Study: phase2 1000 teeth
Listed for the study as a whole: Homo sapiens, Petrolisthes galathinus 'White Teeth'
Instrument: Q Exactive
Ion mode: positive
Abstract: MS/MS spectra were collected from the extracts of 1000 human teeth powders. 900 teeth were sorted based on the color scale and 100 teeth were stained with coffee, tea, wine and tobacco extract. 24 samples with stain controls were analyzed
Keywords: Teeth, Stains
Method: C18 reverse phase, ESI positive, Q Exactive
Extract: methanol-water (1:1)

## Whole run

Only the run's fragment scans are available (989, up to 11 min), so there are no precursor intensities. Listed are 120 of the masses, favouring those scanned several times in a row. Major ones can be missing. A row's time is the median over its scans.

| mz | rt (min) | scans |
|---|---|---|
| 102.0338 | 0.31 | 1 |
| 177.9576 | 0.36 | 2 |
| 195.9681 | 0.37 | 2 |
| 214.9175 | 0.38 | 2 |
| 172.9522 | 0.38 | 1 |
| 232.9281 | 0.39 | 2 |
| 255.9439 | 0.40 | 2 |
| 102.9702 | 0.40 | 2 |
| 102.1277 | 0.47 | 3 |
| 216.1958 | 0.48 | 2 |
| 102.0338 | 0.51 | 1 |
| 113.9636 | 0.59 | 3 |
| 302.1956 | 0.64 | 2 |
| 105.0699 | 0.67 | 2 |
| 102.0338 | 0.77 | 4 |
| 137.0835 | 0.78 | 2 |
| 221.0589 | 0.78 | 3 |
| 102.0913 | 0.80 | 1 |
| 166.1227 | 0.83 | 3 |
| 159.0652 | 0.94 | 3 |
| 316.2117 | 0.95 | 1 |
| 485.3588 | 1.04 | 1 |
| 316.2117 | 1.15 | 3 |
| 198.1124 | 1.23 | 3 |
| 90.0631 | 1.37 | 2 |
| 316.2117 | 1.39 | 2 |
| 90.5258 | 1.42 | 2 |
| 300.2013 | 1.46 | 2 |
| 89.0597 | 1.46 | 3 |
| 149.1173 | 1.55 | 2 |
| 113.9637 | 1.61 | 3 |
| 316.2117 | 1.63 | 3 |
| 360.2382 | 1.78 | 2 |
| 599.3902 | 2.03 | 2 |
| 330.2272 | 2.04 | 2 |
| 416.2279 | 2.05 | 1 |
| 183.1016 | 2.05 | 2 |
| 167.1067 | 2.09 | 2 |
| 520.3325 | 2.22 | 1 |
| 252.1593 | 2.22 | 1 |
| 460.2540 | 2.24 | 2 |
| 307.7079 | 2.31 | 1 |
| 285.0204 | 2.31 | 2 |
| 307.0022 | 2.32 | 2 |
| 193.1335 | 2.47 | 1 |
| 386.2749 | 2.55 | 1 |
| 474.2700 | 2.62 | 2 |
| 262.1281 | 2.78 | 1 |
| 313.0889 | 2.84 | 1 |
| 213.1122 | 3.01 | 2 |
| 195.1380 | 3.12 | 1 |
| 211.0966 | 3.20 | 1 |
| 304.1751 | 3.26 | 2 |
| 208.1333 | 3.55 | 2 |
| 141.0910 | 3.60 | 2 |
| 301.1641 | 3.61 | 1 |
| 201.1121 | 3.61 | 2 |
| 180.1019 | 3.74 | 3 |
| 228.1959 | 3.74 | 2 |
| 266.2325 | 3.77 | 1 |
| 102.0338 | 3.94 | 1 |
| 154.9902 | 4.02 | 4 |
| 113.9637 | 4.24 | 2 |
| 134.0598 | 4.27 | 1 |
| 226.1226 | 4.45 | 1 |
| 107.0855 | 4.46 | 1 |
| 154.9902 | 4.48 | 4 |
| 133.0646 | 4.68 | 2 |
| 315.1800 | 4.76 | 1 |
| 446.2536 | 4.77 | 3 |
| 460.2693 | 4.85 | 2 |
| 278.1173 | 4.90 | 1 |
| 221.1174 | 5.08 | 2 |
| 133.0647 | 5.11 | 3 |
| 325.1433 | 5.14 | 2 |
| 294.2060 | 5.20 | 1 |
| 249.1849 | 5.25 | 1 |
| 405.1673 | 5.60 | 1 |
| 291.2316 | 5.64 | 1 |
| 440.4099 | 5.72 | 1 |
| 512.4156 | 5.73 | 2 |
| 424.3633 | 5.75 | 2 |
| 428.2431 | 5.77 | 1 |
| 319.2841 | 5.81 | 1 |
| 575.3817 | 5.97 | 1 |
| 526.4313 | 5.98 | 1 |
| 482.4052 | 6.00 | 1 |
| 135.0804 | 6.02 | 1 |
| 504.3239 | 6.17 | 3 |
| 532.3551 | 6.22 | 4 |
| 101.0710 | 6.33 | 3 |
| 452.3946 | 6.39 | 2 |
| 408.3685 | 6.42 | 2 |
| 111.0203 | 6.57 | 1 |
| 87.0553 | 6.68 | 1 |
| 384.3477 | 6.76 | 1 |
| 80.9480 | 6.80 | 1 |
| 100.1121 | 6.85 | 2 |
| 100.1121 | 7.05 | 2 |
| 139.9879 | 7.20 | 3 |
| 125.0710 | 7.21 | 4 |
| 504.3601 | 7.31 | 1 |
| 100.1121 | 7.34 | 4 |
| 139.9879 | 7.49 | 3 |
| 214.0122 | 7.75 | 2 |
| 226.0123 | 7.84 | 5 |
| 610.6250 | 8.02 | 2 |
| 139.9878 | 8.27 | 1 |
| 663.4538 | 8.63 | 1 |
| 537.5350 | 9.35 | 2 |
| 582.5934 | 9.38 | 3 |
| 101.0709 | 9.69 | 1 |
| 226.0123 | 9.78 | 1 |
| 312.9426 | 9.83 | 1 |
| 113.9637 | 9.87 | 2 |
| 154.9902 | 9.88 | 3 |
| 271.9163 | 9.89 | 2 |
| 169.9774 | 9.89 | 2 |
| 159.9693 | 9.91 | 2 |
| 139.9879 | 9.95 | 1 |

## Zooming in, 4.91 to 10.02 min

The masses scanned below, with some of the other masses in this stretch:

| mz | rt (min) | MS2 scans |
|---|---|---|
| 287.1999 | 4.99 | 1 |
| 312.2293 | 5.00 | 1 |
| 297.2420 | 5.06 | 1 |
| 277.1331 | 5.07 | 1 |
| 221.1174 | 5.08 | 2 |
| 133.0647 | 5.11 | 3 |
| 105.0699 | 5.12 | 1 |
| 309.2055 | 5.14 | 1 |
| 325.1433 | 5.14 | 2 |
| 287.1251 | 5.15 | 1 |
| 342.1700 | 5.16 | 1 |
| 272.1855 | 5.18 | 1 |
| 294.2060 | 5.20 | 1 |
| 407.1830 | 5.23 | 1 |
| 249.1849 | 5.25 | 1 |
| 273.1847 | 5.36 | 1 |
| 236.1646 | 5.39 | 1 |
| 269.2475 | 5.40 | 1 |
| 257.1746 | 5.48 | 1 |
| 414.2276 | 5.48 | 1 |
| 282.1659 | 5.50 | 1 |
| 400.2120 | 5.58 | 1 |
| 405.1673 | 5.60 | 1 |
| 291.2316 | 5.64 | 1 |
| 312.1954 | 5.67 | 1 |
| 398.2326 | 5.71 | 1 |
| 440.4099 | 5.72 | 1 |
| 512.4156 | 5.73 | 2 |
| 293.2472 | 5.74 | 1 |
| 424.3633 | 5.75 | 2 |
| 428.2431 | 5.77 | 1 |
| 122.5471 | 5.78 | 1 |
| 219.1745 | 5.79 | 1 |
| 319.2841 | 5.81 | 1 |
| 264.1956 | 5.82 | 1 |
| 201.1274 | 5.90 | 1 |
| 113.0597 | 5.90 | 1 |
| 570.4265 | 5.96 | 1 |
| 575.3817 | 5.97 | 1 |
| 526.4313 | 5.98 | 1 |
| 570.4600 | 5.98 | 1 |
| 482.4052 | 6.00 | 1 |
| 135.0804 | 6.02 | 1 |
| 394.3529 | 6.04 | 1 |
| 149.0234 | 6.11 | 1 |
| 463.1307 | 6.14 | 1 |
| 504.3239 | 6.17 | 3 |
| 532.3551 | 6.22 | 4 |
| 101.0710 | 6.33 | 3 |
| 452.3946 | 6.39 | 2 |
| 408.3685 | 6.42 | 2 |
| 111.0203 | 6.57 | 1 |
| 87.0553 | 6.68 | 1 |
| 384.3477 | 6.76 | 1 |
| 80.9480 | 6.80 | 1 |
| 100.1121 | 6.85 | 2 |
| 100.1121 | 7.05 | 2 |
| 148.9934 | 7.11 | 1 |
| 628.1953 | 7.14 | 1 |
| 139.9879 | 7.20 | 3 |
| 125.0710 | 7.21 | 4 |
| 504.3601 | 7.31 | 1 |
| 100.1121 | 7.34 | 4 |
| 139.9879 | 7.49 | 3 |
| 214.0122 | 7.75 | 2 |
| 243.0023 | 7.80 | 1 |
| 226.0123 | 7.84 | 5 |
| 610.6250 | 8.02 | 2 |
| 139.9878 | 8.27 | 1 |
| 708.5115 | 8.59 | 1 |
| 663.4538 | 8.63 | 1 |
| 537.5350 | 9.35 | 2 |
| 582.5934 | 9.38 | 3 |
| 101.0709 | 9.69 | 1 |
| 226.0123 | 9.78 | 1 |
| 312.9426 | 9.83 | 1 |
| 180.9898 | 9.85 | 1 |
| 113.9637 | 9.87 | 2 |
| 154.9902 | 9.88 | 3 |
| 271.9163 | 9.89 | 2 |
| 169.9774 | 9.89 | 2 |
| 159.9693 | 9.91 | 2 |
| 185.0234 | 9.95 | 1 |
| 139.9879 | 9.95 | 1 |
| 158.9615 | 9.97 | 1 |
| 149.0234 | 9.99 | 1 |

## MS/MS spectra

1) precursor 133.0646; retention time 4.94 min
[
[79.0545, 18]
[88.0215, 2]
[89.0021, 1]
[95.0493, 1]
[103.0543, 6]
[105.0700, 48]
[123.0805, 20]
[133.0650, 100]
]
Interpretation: Composition C9H9O+; not identified further. Likely class: Benzene and substituted derivatives.
Assigned peaks:
- 133.0650: precursor
- 105.0700: C8H9+ (loss of CO)
- 103.0543: C8H7+ (loss of CH2O)
- 79.0545: C6H7+ (loss of C3H2O)

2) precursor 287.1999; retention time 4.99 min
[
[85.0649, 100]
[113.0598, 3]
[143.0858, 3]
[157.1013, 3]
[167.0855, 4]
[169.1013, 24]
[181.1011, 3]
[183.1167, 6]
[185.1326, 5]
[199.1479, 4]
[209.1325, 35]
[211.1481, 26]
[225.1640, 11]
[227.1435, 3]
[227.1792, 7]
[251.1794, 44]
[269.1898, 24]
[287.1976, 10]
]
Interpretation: Composition C19H27O2+; not identified further.
Assigned peaks:
- 287.1976: precursor
- 269.1898: C19H25O+ (loss of H2O)
- 251.1794: C19H23+ (loss of 2 H2O)
- 227.1792: C17H23+ (loss of C2H4O2)
- 225.1640: C17H21+ (loss of C2H6O2)
- 211.1481: C16H19+ (loss of C3H8O2)
- 209.1325: C16H17+
- 185.1326: C14H17+
- 183.1167: C14H15+
- 169.1013: C13H13+
- 85.0649: C5H9O+

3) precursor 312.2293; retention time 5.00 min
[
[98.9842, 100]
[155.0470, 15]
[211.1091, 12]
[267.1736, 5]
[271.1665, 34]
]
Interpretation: Ion C14H35NO4P+, likely [M+NH4]+ of C14H31O4P; structure open. Likely class: Organic phosphoric acids and derivatives.
Possible structures for C14H31O4P [M+NH4]+ (probability):
- dibutyl hexyl phosphate, CCCCCCOP(=O)(OCCCC)OCCCC (11%)
- butyl ethyl octyl phosphate, CCCCCCCCOP(=O)(OCC)OCCCC (4%)
- not listed (85%)
Assigned peaks:
- 211.1091: C8H20O4P+
- 155.0470: C4H12O4P+
- 98.9842: H4O4P+

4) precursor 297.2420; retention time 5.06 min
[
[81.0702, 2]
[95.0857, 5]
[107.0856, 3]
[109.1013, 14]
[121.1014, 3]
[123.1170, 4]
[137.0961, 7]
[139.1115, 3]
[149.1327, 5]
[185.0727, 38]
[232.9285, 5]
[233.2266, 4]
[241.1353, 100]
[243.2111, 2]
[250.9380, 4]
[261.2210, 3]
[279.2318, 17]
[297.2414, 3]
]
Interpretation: Ion C18H33O3+, likely [M+H]+ of C18H32O3; structure open. Much of the strong signal is not assigned to this ion.

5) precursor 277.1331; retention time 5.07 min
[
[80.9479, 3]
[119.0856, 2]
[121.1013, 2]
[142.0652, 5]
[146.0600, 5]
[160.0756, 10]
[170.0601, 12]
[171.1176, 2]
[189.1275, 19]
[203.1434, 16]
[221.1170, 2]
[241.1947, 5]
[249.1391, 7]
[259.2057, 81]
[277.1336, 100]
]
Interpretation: Composition C18H17N2O+; not identified further. This scan alone may not settle the call.

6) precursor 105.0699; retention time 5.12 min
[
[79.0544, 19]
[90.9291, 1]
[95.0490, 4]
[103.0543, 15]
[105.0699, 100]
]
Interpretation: Composition C8H9+; not identified further.

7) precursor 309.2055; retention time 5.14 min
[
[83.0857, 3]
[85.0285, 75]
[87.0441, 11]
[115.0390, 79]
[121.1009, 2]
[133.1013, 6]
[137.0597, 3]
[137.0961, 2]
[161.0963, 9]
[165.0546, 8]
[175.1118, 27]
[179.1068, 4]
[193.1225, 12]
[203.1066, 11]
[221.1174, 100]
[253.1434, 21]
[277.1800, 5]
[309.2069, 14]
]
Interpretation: Ion C18H29O4+, likely [M+H]+ of C18H28O4; structure open.
Assigned peaks:
- 309.2069: precursor
- 277.1800: C17H25O3+ (loss of CH4O)
- 253.1434: C14H21O4+ (loss of C4H8)
- 221.1174: C13H17O3+ (loss of C5H12O)
- 193.1225: C12H17O2+
- 175.1118: C12H15O+
- 165.0546: C9H9O3+
- 161.0963: C11H13O+
- 133.1013: C10H13+
- 115.0390: C5H7O3+
- 87.0441: C4H7O2+
- 85.0285: C4H5O2+

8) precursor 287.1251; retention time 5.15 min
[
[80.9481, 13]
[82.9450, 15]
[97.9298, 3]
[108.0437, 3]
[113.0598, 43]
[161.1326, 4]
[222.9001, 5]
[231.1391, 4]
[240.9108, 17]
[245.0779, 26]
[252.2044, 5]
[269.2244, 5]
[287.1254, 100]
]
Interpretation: Tentative composition C15H20NaO4+.
Assigned peaks:
- 287.1254: precursor
- 245.0779: C12H14NaO4+ (loss of C3H6)
- 161.1326: C12H17+
- 113.0598: C6H9O2+

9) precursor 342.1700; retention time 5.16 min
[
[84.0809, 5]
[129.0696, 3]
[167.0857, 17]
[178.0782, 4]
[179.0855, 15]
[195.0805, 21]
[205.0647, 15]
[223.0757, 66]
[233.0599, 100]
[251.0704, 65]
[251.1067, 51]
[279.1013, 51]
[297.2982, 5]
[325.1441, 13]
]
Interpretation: Ion C20H24NO4+, likely [M+NH4]+ of C20H20O4; structure open.
Possible structures for C20H20O4 [M+NH4]+ (probability):
- diethyl (E)-2,3-diphenylbut-2-enedioate, CCOC(=O)C(=C(C(=O)OCC)c1ccccc1)c1ccccc1 (50%)
- diethyl 9,10-dihydrophenanthrene-4,5-dicarboxylate, CCOC(=O)c1cccc2c1-c1c(cccc1C(=O)OCC)CC2 (3%)
- not listed (47%)
Assigned peaks:
- 325.1441: C20H21O4+ (loss of NH3)
- 279.1013: C18H15O3+
- 251.1067: C17H15O2+ (loss of C3H9NO2)
- 223.0757: C15H11O2+
- 195.0805: C14H11O+
- 179.0855: C14H11+
- 167.0857: C13H11+

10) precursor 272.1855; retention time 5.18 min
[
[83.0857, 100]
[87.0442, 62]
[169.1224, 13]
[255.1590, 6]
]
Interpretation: Tentatively 6-(2-methylprop-2-enoyloxy)hexyl 2-methylprop-2-enoate, C=C(C)C(=O)OCCCCCCOC(=O)C(=C)C (C14H22O4, [M+NH4]+).
Possible structures for C14H22O4 [M+NH4]+ (probability):
- 6-(2-methylprop-2-enoyloxy)hexyl 2-methylprop-2-enoate, C=C(C)C(=O)OCCCCCCOC(=O)C(=C)C (66%)
- 6-but-2-enoyloxyhexyl but-2-enoate, CC=CC(=O)OCCCCCCOC(=O)C=CC (5%)
- not listed (29%)
Assigned peaks:
- 255.1590: C14H23O4+ (loss of NH3)
- 169.1224: C10H17O2+
- 87.0442: C4H7O2+
- 83.0857: C6H11+

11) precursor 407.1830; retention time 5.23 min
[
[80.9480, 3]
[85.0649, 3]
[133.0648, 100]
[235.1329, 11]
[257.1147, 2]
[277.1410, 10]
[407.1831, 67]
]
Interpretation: Ion C23H28NaO5+, likely [M+Na]+ of C23H28O5; structure open. Another ion of the same compound would help confirm this.
Assigned peaks:
- 407.1831: precursor
- 277.1410: C14H22NaO4+
- 235.1329: C14H19O3+
- 133.0648: C9H9O+

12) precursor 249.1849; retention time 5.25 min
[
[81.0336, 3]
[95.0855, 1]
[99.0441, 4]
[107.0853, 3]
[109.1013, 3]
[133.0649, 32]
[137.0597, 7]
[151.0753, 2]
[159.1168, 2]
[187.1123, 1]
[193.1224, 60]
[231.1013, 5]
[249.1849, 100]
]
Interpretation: Tentatively 3',5'-Bis(tert-butyl)-4'-hydroxyacetophenone, CC(=O)c1cc(C(C)(C)C)c(O)c(C(C)(C)C)c1 (C16H24O2, [M+H]+).
Possible structures for C16H24O2 [M+H]+ (probability):
- 3',5'-Bis(tert-butyl)-4'-hydroxyacetophenone, CC(=O)c1cc(C(C)(C)C)c(O)c(C(C)(C)C)c1 (57%)
- 2,5-bis(3-methylbutyl)cyclohexa-2,5-diene-1,4-dione, CC(C)CCC1=CC(=O)C(CCC(C)C)=CC1=O (5%)
- 1-(3,5-dibutyl-4-hydroxyphenyl)ethanone, CCCCc1cc(C(C)=O)cc(CCCC)c1O (3%)
- not listed (35%)
Assigned peaks:
- 249.1849: precursor
- 193.1224: C12H17O2+ (loss of C4H8)
- 159.1168: C12H15+ (loss of C4H10O2)
- 151.0753: C9H11O2+ (loss of C7H14)
- 137.0597: C8H9O2+
- 133.0649: C9H9O+
- 109.1013: C8H13+
- 107.0853: C8H11+
- 99.0441: C5H7O2+
- 81.0336: C5H5O+

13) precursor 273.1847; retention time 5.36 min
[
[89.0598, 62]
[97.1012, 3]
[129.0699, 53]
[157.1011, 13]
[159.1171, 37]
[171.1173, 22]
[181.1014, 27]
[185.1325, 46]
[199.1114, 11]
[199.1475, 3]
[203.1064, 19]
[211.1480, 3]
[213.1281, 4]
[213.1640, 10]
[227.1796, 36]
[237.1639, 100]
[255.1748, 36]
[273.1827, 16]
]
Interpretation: Composition C18H25O2+; not identified further.
Assigned peaks:
- 273.1827: precursor
- 255.1748: C18H23O+ (loss of H2O)
- 237.1639: C18H21+ (loss of 2 H2O)
- 227.1796: C17H23+ (loss of CH2O2)
- 213.1640: C16H21+ (loss of C2H4O2)
- 203.1064: C13H15O2+ (loss of C5H10)
- 199.1114: C14H15O+ (loss of C4H10O)
- 185.1325: C14H17+ (loss of C4H8O2)
- 171.1173: C13H15+
- 159.1171: C12H15+
- 157.1011: C12H13+
- 129.0699: C10H9+

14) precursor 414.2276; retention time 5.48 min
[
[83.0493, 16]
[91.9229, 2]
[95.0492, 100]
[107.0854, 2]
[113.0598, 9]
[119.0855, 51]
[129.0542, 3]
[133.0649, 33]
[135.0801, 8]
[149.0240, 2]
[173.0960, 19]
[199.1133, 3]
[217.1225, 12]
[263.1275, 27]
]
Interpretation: Composition C24H32NO5+; not identified further.
Assigned peaks:
- 263.1275: C15H19O4+
- 217.1225: C14H17O2+
- 173.0960: C12H13O+
- 135.0801: C9H11O+
- 133.0649: C9H9O+
- 119.0855: C9H11+
- 113.0598: C6H9O2+
- 95.0492: C6H7O+
- 83.0493: C5H7O+

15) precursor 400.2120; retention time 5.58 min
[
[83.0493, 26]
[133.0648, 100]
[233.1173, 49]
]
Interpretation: Ion C23H30NO5+, likely [M+NH4]+ of C23H26O5; structure open. Likely class: Benzene and substituted derivatives.
Assigned peaks:
- 233.1173: C14H17O3+
- 133.0648: C9H9O+
- 83.0493: C5H7O+

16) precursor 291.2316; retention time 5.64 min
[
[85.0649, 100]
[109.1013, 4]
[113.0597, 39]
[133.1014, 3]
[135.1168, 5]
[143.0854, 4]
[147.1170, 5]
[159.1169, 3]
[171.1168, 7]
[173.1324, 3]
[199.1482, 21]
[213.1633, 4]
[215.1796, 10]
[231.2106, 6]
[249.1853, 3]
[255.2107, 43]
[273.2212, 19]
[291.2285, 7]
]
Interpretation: Composition C19H31O2+; not identified further.
Assigned peaks:
- 291.2285: precursor
- 273.2212: C19H29O+ (loss of H2O)
- 255.2107: C19H27+ (loss of 2 H2O)
- 231.2106: C17H27+ (loss of C2H4O2)
- 215.1796: C16H23+ (loss of C3H8O2)
- 147.1170: C11H15+
- 135.1168: C10H15+
- 113.0597: C6H9O2+
- 109.1013: C8H13+
- 85.0649: C5H9O+

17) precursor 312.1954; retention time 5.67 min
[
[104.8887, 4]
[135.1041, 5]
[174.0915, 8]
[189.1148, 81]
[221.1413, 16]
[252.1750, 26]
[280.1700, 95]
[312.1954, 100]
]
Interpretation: Tentative composition C20H26NO2+.
Assigned peaks:
- 312.1954: precursor
- 280.1700: C19H22NO+ (loss of CH4O)
- 252.1750: C18H22N+ (loss of C2H4O2)
- 189.1148: C12H15NO+•
- 174.0915: C11H12NO+

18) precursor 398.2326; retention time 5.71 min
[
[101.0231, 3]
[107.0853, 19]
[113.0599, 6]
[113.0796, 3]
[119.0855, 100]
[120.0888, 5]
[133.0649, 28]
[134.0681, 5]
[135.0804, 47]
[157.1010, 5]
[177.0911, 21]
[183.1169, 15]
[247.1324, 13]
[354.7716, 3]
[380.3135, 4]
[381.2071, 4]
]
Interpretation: Composition C24H32NO4+; not identified further.
Assigned peaks:
- 381.2071: C24H29O4+ (loss of NH3)
- 247.1324: C15H19O3+
- 183.1169: C14H15+
- 177.0911: C11H13O2+
- 157.1010: C12H13+
- 135.0804: C9H11O+
- 133.0649: C9H9O+
- 119.0855: C9H11+
- 113.0599: C6H9O2+
- 107.0853: C8H11+

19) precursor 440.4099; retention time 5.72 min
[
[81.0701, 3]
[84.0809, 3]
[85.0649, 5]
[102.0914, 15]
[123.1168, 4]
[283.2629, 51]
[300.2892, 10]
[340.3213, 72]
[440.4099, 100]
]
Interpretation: Ion C27H54NO3+, likely [M+H]+ of C27H53NO3; structure open. Likely class: Fatty Acyls.
Possible structures for C27H53NO3 [M+H]+ (probability):
- CCCCCCCCCCCCCCCC(=O)OCCN1C(C)(C)CC(O)CC1(C)C (in silico) (20%)
- not listed (80%)
Assigned peaks:
- 440.4099: precursor
- 340.3213: C21H42NO2+
- 300.2892: C18H38NO2+
- 283.2629: C18H35O2+
- 123.1168: C9H15+
- 102.0914: C5H12NO+
- 85.0649: C5H9O+
- 81.0701: C6H9+

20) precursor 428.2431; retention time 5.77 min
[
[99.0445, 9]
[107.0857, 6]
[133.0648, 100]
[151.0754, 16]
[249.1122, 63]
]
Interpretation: Tentative composition C25H34NO5+.
Assigned peaks:
- 249.1122: C14H17O4+
- 151.0754: C9H11O2+
- 133.0648: C9H9O+
- 107.0857: C8H11+
- 99.0445: C5H7O2+

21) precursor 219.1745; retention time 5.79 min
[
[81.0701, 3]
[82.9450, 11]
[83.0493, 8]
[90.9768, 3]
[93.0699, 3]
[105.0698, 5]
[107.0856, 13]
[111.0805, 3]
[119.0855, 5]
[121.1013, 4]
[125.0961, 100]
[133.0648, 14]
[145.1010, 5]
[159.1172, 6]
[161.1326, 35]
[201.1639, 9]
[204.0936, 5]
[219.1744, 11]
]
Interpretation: Ion C15H23O+, likely [M+H]+ of C15H22O; structure open.
Possible structures for C15H22O [M+H]+ (probability):
- Curlone, C=C1C=CC(C(C)CC(=O)C=C(C)C)CC1 (14%)
- not listed (86%)
Assigned peaks:
- 219.1744: precursor
- 201.1639: C15H21+ (loss of H2O)
- 161.1326: C12H17+ (loss of C3H6O)
- 159.1172: C12H15+ (loss of C3H8O)
- 145.1010: C11H13+ (loss of C4H10O)
- 133.0648: C9H9O+ (loss of C6H14)
- 125.0961: C8H13O+ (loss of C7H10)
- 119.0855: C9H11+
- 107.0856: C8H11+
- 105.0698: C8H9+
- 83.0493: C5H7O+

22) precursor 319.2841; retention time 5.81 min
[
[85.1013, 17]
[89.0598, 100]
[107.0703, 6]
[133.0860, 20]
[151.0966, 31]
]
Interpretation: Neutral formula C18H38O4 ([M+H]+); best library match Triethylene Glycol Monododecyl Ether, SMILES CCCCCCCCCCCCOCCOCCOCCO. Branching and double-bond position are not determined by this spectrum.
Assigned peaks:
- 151.0966: C6H15O4+
- 107.0703: C4H11O3+
- 85.1013: C6H13+

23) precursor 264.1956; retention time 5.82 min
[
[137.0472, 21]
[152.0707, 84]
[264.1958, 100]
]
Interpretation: Ion C16H26NO2+, likely [M+H]+ of C16H25NO2; structure open. Likely class: Benzene and substituted derivatives.
Assigned peaks:
- 264.1958: precursor
- 152.0707: C8H10NO2+
- 137.0472: C7H7NO2+•

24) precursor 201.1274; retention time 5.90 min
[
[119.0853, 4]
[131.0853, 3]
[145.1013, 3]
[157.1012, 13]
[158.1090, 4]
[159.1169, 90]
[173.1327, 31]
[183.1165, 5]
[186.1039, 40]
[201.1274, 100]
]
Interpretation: Composition C14H17O+; not identified further.
Assigned peaks:
- 201.1274: precursor
- 186.1039: C13H14O+•
- 183.1165: C14H15+ (loss of H2O)
- 173.1327: C13H17+ (loss of CO)
- 159.1169: C12H15+ (loss of C2H2O)
- 157.1012: C12H13+ (loss of C2H4O)
- 119.0853: C9H11+ (loss of C5H6O)

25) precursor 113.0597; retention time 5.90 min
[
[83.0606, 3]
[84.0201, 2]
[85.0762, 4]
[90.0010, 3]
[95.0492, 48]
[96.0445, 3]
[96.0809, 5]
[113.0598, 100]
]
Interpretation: Ion C6H9O2+, likely [M+H]+ of C6H8O2; structure open.
Possible structures for C6H8O2 [M+H]+ (probability):
- 1,2-Cyclohexanedione, O=C1CCCCC1=O (19%)
- 3-Methyl-1,2-cyclopentanedione, CC1CCC(=O)C1=O (7%)
- 2,5-Dimethylfuran-3(2H)-one, CC1=CC(=O)C(C)O1 (4%)
- not listed (70%)
Assigned peaks:
- 113.0598: precursor
- 95.0492: C6H7O+ (loss of H2O)

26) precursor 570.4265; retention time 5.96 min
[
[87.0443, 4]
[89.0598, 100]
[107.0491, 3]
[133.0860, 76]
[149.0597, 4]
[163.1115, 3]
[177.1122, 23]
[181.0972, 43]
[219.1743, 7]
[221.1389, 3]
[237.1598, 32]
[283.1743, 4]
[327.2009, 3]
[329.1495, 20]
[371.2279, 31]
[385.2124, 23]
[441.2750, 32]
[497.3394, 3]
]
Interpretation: Antioxidant 1024, CC(C)(C)c1cc(CCC(=O)NNC(=O)CCc2cc(C(C)(C)C)c(O)c(C(C)(C)C)c2)cc(C(C)(C)C)c1O; C34H52N2O4, [M+NH4]+. No standard was run.
Possible structures for C34H52N2O4 [M+NH4]+ (probability):
- Antioxidant 1024, CC(C)(C)c1cc(CCC(=O)NNC(=O)CCc2cc(C(C)(C)C)c(O)c(C(C)(C)C)c2)cc(C(C)(C)C)c1O (92%)
- not listed (8%)
Assigned peaks:
- 441.2750: C26H37N2O4+
- 385.2124: C22H29N2O4+
- 329.1495: C18H21N2O4+
- 237.1598: C13H21N2O2+
- 219.1743: C15H23O+ (*Cc1cc(C(C)(C)C)c(O)c(C(C)(C)C)c1)
- 181.0972: C9H13N2O2+
- 149.0597: C9H9O2+
- 87.0443: C4H7O2+

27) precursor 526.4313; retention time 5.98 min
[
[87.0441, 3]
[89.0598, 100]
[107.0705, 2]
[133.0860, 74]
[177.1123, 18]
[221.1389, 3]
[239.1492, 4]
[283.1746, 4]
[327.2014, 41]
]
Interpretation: Ion C27H60NO8+, likely [M+NH4]+ of C27H56O8; structure open. Likely class: Organooxygen compounds.
Possible structures for C27H56O8 [M+NH4]+ (probability):
- CCCCCCCCCCCCCOCCOCCOCCOCCOCCOCCOCCO (19%)
- CCCCCCCCCCCC(C)OCCOCCOCCOCCOCCOCCOCCO (in silico) (10%)
- not listed (71%)
Assigned peaks:
- 327.2014: C14H31O8+
- 283.1746: C12H27O7+
- 239.1492: C10H23O6+

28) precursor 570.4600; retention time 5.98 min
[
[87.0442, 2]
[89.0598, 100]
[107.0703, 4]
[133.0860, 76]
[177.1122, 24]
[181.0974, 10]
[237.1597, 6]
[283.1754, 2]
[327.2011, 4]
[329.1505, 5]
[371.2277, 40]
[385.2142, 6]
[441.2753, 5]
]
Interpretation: Ion C29H64NO9+, likely [M+NH4]+ of C29H60O9; structure open. Likely class: Organooxygen compounds.
Possible structures for C29H60O9 [M+NH4]+ (probability):
- CCCCCCCCCCCC(C)OCCOCCOCCOCCOCCOCCOCCOCCO (26%)
- CCCCCCCCCCCCCOCCOCCOCCOCCOCCOCCOCCOCCO (14%)
- CCCCCCCCCCC(CC)OCCOCCOCCOCCOCCOCCOCCOCCO (in silico) (4%)
- CCCCCCC(CCCCCC)OCCOCCOCCOCCOCCOCCOCCOCCO (in silico) (3%)
- not listed (53%)
Assigned peaks:
- 371.2277: C16H35O9+
- 327.2011: C14H31O8+
- 177.1122: C8H17O4+
- 133.0860: C6H13O3+
- 107.0703: C4H11O3+
- 89.0598: C4H9O2+

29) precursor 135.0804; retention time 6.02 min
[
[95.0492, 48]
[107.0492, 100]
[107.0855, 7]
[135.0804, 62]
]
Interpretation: Composition C9H11O+; not identified further. Likely class: Phenol ethers.
Assigned peaks:
- 135.0804: precursor
- 107.0855: C8H11+ (loss of CO)
- 107.0492: C7H7O+ (loss of C2H4)
- 95.0492: C6H7O+ (loss of C3H4)

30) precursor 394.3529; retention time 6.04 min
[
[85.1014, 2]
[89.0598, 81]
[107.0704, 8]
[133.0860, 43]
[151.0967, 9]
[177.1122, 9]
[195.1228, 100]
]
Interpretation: Ion C21H48NO5+, likely [M+NH4]+ of C21H44O5; structure open. Likely class: Organooxygen compounds.
Possible structures for C21H44O5 [M+NH4]+ (probability):
- 2-[2-[2-(2-tridecoxyethoxy)ethoxy]ethoxy]ethanol, CCCCCCCCCCCCCOCCOCCOCCOCCO (13%)
- 2-[2-[2-(2-tridecan-7-yloxyethoxy)ethoxy]ethoxy]ethanol, CCCCCCC(CCCCCC)OCCOCCOCCOCCO (6%)
- CCCCCCCCCCCC(C)OCCOCCOCCOCCO (in silico) (4%)
- not listed (77%)
Assigned peaks:
- 195.1228: C8H19O5+
- 151.0967: C6H15O4+
- 107.0704: C4H11O3+

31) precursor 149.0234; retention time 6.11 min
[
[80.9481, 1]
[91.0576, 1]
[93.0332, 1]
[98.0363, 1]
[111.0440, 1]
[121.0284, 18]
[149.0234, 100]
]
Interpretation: Composition C8H5O3+; not identified further.
Assigned peaks:
- 149.0234: precursor
- 121.0284: C7H5O2+ (loss of CO)
- 93.0332: C6H5O+ (loss of C2O2)

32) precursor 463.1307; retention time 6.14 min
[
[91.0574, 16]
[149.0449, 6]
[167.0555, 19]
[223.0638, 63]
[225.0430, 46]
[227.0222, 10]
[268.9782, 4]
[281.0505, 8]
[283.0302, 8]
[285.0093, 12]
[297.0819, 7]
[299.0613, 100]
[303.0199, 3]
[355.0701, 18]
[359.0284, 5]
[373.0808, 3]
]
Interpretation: Reads as siloxane background ion.

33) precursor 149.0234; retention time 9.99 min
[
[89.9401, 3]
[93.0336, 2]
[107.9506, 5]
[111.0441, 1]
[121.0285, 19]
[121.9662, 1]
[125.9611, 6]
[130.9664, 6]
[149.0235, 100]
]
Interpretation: Composition C8H5O3+; not identified further.

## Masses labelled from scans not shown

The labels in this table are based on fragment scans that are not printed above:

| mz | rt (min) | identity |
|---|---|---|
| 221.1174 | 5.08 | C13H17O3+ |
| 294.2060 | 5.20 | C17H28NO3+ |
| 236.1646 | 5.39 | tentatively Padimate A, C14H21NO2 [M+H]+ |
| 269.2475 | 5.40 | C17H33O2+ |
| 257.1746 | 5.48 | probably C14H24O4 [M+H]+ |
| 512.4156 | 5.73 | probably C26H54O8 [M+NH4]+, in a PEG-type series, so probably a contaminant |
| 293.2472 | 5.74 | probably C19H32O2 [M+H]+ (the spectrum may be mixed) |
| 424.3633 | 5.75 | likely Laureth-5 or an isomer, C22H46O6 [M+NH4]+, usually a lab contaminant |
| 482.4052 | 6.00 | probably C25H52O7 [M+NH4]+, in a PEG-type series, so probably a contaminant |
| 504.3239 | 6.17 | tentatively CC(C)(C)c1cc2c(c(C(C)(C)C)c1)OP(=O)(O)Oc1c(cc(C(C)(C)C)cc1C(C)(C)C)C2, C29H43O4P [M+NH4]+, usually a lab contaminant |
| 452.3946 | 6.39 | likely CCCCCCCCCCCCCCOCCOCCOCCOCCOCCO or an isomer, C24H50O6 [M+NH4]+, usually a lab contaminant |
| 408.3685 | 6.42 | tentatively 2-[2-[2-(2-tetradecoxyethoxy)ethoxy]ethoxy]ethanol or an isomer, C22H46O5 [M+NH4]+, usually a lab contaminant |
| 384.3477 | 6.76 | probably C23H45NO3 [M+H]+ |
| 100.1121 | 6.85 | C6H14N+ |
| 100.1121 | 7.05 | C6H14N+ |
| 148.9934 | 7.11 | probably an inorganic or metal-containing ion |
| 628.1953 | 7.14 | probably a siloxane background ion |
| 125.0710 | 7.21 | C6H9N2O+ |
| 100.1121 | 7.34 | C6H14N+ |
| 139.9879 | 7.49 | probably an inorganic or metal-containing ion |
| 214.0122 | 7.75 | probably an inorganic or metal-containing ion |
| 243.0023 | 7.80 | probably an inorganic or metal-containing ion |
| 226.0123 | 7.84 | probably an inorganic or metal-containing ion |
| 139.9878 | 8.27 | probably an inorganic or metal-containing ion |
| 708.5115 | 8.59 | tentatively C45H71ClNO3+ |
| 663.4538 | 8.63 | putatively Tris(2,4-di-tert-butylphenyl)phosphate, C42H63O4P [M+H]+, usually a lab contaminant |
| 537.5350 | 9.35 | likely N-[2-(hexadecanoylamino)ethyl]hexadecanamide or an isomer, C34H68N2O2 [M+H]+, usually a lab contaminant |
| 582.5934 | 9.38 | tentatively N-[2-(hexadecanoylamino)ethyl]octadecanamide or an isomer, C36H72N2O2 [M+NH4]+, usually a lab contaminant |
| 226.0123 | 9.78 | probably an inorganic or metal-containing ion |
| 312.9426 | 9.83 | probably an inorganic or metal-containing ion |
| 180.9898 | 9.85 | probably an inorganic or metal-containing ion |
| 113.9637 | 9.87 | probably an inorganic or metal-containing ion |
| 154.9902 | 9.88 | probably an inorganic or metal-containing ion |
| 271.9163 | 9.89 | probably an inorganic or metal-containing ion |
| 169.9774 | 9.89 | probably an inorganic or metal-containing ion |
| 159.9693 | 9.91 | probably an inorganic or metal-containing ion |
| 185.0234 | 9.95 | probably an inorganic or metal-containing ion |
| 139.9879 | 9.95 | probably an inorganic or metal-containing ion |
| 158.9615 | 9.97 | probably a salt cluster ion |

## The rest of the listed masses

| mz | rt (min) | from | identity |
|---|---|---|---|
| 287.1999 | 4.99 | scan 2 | C19H27O2+ |
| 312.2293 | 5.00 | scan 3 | probably C14H31O4P [M+NH4]+ |
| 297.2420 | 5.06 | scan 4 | probably C18H32O3 [M+H]+ (the spectrum may be mixed) |
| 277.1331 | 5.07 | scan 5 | probably C18H17N2O+ |
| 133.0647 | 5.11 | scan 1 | C9H9O+ |
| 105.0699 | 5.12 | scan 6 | probably C8H9+ |
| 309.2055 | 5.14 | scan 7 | probably C18H28O4 [M+H]+ |
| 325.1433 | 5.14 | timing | probably [M+H]+ of the molecule that gives 342.1700 (C20H20O4) |
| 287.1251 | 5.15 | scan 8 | tentatively C15H20NaO4+ |
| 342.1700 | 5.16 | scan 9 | probably C20H20O4 [M+NH4]+ |
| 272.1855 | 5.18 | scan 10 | tentatively 6-(2-methylprop-2-enoyloxy)hexyl 2-methylprop-2-enoate, C14H22O4 [M+NH4]+ |
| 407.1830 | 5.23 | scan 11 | probably C23H28O5 [M+Na]+ |
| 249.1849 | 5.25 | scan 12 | tentatively 3',5'-Bis(tert-butyl)-4'-hydroxyacetophenone, C16H24O2 [M+H]+, usually a lab contaminant |
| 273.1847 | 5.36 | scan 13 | C18H25O2+ |
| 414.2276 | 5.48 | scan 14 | C24H32NO5+ |
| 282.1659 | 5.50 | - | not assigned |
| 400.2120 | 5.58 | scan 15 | probably C23H26O5 [M+NH4]+ |
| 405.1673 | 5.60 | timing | probably [M+Na]+ of the molecule that gives 400.2120 (C23H26O5) |
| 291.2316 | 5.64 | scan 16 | C19H31O2+ |
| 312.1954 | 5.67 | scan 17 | tentatively C20H26NO2+ |
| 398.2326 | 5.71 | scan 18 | C24H32NO4+ |
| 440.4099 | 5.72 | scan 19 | probably C27H53NO3 [M+H]+ |
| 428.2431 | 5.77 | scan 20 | tentatively C25H34NO5+ |
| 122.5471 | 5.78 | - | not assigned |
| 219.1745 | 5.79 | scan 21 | probably C15H22O [M+H]+ |
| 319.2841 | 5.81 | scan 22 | putatively Triethylene Glycol Monododecyl Ether or an isomer, C18H38O4 [M+H]+, usually a lab contaminant |
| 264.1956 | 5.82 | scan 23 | probably C16H25NO2 [M+H]+ |
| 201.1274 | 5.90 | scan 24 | C14H17O+ |
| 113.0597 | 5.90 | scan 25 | probably C6H8O2 [M+H]+ |
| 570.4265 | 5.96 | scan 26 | Antioxidant 1024, C34H52N2O4 [M+NH4]+, usually a lab contaminant |
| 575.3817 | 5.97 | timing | probably [M+Na]+ of the molecule that gives 570.4265 (Antioxidant 1024), usually a lab contaminant |
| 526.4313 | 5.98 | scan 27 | probably C27H56O8 [M+NH4]+, in a PEG-type series, so probably a contaminant |
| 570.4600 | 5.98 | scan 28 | probably C29H60O9 [M+NH4]+ |
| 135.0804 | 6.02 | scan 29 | C9H11O+ |
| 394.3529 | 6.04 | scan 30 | probably C21H44O5 [M+NH4]+, in a PEG-type series, so probably a contaminant |
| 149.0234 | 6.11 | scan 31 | C8H5O3+ |
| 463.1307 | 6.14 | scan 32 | probably a siloxane background ion |
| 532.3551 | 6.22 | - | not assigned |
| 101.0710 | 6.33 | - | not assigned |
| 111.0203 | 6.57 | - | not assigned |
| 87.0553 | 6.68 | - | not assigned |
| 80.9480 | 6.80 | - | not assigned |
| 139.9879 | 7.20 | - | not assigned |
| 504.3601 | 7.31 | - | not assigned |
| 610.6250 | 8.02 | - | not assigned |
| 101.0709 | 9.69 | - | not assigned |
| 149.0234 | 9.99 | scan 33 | probably C8H5O3+ |

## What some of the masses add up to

- At 5.16 min, 2 masses probably come from one molecule, C20H20O4: 342.1700 [M+NH4]+ and 325.1433 [M+H]+.
- At 5.58 min, 2 masses probably come from one molecule, C23H26O5: 400.2120 [M+NH4]+ and 405.1673 [M+Na]+.
- At 5.96 min, 2 masses probably come from one molecule, Antioxidant 1024 (C34H52N2O4), usually a lab contaminant: 570.4265 [M+NH4]+ and 575.3817 [M+Na]+.